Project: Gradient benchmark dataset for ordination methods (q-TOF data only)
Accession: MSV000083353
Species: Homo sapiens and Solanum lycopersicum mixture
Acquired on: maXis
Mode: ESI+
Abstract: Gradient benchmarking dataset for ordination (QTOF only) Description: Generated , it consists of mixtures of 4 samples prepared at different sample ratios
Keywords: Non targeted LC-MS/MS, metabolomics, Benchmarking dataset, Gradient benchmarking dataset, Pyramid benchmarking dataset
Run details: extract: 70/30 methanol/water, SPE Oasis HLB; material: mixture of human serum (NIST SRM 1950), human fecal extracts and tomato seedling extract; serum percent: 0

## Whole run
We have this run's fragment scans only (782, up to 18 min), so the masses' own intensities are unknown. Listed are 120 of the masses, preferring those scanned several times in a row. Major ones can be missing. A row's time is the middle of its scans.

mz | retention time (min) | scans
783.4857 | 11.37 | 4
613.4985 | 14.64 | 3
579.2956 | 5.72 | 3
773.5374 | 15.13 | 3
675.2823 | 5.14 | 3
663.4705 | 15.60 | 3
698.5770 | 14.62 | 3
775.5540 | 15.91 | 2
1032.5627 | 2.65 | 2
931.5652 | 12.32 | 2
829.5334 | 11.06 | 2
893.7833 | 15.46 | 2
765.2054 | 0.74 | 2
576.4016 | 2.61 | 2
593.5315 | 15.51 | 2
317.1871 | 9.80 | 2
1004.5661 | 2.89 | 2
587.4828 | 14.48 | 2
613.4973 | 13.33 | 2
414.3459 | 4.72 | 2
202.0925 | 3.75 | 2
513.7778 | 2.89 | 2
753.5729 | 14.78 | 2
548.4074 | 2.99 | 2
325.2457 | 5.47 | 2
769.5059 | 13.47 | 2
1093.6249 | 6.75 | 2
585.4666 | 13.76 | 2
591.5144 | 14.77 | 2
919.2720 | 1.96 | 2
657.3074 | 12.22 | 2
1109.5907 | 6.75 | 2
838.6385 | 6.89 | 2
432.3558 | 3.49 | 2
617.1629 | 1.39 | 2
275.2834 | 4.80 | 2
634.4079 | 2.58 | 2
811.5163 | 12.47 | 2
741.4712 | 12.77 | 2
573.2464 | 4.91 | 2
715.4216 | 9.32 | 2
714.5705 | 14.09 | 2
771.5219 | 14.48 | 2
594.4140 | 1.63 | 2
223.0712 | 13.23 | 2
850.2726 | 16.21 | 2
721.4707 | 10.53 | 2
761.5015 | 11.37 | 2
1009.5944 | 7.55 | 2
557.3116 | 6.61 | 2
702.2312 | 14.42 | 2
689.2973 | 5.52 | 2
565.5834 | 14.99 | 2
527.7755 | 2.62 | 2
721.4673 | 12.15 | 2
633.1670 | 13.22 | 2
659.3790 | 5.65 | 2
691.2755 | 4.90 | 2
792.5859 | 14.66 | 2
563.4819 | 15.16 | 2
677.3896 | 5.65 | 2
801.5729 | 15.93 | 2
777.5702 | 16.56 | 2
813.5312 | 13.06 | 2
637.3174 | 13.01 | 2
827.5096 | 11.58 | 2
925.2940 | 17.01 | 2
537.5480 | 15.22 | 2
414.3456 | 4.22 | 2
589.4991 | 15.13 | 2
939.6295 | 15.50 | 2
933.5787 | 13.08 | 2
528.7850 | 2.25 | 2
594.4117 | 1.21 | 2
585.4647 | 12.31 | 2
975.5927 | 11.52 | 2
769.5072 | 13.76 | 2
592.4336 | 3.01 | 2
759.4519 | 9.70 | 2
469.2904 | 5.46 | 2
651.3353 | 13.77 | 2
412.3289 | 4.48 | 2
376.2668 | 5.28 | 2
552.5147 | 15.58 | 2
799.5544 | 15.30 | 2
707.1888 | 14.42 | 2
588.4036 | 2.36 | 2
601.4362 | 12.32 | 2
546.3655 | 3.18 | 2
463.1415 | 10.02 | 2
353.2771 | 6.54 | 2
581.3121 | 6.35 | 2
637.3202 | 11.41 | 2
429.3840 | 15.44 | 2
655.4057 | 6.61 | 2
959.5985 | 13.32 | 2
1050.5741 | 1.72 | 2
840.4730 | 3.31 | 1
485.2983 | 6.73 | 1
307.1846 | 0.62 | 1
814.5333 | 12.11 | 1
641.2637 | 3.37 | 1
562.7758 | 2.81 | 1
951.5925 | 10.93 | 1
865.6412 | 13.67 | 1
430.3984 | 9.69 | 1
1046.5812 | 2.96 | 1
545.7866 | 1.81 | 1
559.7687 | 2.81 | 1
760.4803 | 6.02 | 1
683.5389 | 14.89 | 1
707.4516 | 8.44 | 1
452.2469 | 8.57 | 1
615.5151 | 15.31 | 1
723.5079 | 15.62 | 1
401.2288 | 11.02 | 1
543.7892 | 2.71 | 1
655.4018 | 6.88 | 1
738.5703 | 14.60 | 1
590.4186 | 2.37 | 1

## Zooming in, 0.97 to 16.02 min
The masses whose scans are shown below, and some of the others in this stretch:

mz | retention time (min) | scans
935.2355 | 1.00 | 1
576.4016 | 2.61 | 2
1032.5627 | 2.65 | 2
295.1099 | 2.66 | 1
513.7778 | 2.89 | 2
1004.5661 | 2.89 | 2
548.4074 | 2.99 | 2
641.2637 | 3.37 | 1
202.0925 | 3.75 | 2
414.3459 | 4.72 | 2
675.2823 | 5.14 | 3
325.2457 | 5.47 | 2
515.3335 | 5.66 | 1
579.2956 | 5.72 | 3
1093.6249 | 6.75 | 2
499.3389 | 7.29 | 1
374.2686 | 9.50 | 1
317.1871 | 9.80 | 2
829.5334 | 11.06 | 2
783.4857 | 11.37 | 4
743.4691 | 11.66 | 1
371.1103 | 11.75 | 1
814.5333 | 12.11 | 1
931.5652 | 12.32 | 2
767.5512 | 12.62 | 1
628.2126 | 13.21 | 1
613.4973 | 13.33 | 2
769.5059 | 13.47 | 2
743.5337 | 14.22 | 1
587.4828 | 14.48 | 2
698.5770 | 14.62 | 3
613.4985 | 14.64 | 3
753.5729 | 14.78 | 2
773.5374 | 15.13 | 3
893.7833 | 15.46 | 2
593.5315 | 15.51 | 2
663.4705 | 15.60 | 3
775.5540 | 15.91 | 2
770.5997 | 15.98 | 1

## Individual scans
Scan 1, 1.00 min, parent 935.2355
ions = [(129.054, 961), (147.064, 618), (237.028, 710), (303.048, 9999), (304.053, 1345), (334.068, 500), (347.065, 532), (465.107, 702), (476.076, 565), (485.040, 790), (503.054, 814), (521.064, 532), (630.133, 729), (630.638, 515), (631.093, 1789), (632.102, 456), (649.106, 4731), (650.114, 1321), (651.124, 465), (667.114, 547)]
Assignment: Tentative composition C38H47O27+.
Peak formulas, by exact mass: 631.093: C21H27O22+; 521.064: C15H21O20+; 303.048: C15H11O7+; 147.064: C6H11O4+; 129.054: C6H9O3+

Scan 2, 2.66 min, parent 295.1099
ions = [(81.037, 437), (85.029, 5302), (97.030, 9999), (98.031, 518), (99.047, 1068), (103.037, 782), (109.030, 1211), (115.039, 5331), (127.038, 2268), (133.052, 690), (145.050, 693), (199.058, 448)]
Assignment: Tentative composition C10H19N2O8+.
Chance of each structure for C10H15NO8 [M+NH4]+: 0.40 O=C1CCC(=O)N1OC1OC(CO)C(O)C(O)C1O; 0.05 N#CC(CC(=O)O)OC1OC(CO)C(O)C(O)C1O (in silico); 0.55 other
Peak formulas, by exact mass: 145.050: C6H9O4+; 127.038: C6H7O3+; 115.039: C5H7O3+; 109.030: C6H5O2+; 103.037: C4H7O3+; 97.030: C5H5O2+; 85.029: C4H5O2+

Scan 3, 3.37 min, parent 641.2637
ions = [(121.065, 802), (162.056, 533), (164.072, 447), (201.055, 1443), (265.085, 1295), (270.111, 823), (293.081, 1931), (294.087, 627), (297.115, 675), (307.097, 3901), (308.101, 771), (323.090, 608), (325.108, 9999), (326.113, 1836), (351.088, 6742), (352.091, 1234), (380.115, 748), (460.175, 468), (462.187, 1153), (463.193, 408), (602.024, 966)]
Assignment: Ion C35H37N4O8+, likely [M+H]+ of C35H36N4O8; structure open.
Peak formulas, by exact mass: 380.115: C21H18NO6+; 294.087: C16H12N3O3+; 201.055: C12H9O3+; 164.072: C9H10NO2+; 162.056: C9H8NO2+; 121.065: C8H9O+

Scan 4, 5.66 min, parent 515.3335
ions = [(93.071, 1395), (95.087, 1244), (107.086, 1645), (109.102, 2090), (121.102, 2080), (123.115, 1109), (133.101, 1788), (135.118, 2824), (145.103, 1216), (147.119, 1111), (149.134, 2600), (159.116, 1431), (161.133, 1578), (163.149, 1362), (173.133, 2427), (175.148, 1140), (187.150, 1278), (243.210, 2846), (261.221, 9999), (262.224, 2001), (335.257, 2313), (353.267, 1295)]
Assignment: Tentative composition C29H48NaO6+. This scan alone may not settle the call.
Peak formulas, by exact mass: 187.150: C14H19+; 175.148: C13H19+; 173.133: C13H17+; 163.149: C12H19+; 161.133: C12H17+; 149.134: C11H17+; 135.118: C10H15+; 133.101: C10H13+; 121.102: C9H13+; 109.102: C8H13+; 107.086: C8H11+; 95.087: C7H11+; 93.071: C7H9+

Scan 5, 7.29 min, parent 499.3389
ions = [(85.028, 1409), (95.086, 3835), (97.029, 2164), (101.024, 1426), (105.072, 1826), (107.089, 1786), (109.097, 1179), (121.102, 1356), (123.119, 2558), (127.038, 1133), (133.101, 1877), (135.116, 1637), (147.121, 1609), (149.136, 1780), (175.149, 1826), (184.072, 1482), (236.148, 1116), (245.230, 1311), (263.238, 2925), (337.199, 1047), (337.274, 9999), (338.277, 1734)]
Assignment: Ion C29H48NaO5+, likely [M+Na]+ of C29H48O5; structure open. This scan alone may not settle the call.
Chance of each structure for C29H48O5 [M+Na]+: 0.15 CC1=C(C)C(=O)C(CCC(C)(O)CCCC(C)CCCC(C)CCCC(C)C(=O)O)=C(C)C1=O; 0.10 Cc1c(C)c2c(c(C)c1O)CCC(C)(CCCC(C)CCCC(C)(O)CCCC(C)C(=O)O)O2 (in silico); 0.75 other
Peak formulas, by exact mass: 263.238: C18H31O+; 175.149: C13H19+; 133.101: C10H13+; 121.102: C9H13+; 101.024: C4H5O3+; 97.029: C5H5O2+; 95.086: C7H11+; 85.028: C4H5O2+

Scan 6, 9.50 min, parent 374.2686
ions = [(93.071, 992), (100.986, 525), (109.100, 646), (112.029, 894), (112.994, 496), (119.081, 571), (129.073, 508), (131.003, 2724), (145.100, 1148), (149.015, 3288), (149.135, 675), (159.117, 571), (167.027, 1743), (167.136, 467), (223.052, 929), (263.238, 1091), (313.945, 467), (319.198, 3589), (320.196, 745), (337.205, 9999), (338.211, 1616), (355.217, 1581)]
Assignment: Tentative composition C23H36NO3+. This ion alone may not settle the call. Much of the strong signal is not assigned to this ion.

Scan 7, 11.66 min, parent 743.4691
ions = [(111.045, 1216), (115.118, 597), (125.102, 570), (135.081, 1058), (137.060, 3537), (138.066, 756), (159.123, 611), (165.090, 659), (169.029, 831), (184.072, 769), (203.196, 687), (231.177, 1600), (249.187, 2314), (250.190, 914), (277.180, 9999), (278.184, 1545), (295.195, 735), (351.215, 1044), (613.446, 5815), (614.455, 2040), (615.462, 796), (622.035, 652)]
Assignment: Tentative composition C38H68N2O10P+. This scan alone may not settle the call.
Peak formulas, by exact mass: 614.455: C34H65NO6P+; 249.187: C16H25O2+; 184.072: C5H15NO4P+; 165.090: C10H13O2+; 137.060: C8H9O2+; 135.081: C9H11O+; 111.045: C6H7O2+

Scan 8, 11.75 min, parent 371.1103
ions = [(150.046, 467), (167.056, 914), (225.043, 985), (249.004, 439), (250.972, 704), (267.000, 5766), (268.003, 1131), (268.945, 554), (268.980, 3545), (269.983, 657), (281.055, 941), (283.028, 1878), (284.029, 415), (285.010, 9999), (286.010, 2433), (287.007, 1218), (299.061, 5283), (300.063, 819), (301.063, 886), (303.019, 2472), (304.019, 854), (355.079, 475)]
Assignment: Likely siloxane background ion.

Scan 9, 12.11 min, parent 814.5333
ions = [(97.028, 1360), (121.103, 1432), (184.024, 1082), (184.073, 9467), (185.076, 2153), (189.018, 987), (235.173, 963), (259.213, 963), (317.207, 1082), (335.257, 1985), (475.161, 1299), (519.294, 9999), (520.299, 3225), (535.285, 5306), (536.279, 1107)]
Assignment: Tentative composition C45H78NNaO8P+. This ion alone may not settle the call.
Peak formulas, by exact mass: 317.207: C18H30NaO3+; 184.024: C7H6NO5+; 97.028: C5H5O2+

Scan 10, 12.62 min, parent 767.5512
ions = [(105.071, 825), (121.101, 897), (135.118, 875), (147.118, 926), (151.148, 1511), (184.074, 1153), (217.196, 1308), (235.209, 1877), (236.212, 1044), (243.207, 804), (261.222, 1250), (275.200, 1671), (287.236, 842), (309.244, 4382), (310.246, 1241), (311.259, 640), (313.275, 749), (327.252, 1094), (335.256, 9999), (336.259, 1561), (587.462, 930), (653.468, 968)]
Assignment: Tentative composition C44H80O8P+.
Peak formulas, by exact mass: 653.468: C41H66O4P+; 335.256: C21H35O3+; 327.252: C19H35O4+; 313.275: C19H37O3+; 311.259: C19H35O3+; 309.244: C19H33O3+; 287.236: C20H31O+; 275.200: C18H27O2+; 261.222: C18H29O+; 217.196: C16H25+; 151.148: C11H19+; 147.118: C11H15+; 135.118: C10H15+; 121.101: C9H13+; 105.071: C8H9+

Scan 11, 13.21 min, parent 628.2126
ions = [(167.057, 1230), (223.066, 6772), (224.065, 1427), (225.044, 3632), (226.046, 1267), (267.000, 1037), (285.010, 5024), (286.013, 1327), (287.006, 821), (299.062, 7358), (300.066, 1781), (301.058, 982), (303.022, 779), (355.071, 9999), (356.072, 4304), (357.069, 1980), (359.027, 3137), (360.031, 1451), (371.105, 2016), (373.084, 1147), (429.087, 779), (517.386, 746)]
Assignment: Likely siloxane background ion.

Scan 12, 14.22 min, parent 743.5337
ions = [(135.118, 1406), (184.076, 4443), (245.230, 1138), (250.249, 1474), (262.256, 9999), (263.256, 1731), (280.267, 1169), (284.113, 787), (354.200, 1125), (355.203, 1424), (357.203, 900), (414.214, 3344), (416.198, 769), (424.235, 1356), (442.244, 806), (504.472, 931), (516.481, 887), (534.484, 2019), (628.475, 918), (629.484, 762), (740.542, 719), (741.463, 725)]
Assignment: Tentative composition C40H76N2O8P+. Much of the strong signal is not assigned to this ion.

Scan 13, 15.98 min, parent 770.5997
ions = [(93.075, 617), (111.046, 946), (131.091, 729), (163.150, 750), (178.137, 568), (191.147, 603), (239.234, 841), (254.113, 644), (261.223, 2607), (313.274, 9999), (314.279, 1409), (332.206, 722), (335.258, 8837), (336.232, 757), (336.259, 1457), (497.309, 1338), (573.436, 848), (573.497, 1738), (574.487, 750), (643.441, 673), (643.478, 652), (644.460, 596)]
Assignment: Tentative composition C44H85NO7P+.
Peak formulas, by exact mass: 644.460: C35H67NO7P+; 335.258: C21H35O3+; 313.274: C19H37O3+; 261.223: C18H29O+; 254.113: C9H21NO5P+; 239.234: C16H31O+

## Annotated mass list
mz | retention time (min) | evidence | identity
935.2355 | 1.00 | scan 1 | tentatively C38H47O27+
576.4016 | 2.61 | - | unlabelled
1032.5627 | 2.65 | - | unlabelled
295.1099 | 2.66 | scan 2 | tentatively C10H19N2O8+
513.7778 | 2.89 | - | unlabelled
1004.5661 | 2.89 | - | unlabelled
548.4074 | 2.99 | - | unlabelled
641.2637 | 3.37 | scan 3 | probably C35H36N4O8 [M+H]+
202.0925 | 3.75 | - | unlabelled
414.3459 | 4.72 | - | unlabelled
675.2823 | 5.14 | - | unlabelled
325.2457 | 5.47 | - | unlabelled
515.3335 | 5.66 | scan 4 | tentatively C29H48NaO6+
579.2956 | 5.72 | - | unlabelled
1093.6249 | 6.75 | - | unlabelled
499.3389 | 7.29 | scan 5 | probably C29H48O5 [M+Na]+
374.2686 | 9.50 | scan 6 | tentatively C23H36NO3+ (the spectrum may be mixed)
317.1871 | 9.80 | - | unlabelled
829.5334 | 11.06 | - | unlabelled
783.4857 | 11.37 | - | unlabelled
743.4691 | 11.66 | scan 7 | tentatively C38H68N2O10P+
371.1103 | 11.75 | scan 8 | probably a siloxane background ion
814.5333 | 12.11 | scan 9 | tentatively C45H78NNaO8P+
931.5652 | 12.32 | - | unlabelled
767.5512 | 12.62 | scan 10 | tentatively C44H80O8P+
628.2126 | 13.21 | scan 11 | probably a siloxane background ion
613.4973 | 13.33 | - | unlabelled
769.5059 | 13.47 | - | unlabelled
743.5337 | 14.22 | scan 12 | tentatively C40H76N2O8P+ (the spectrum may be mixed)
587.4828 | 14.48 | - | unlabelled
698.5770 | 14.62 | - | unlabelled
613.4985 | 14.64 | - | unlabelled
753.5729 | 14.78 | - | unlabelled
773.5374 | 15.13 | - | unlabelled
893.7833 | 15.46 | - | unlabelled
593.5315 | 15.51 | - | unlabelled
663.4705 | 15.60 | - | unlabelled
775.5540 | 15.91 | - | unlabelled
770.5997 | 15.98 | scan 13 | tentatively C44H85NO7P+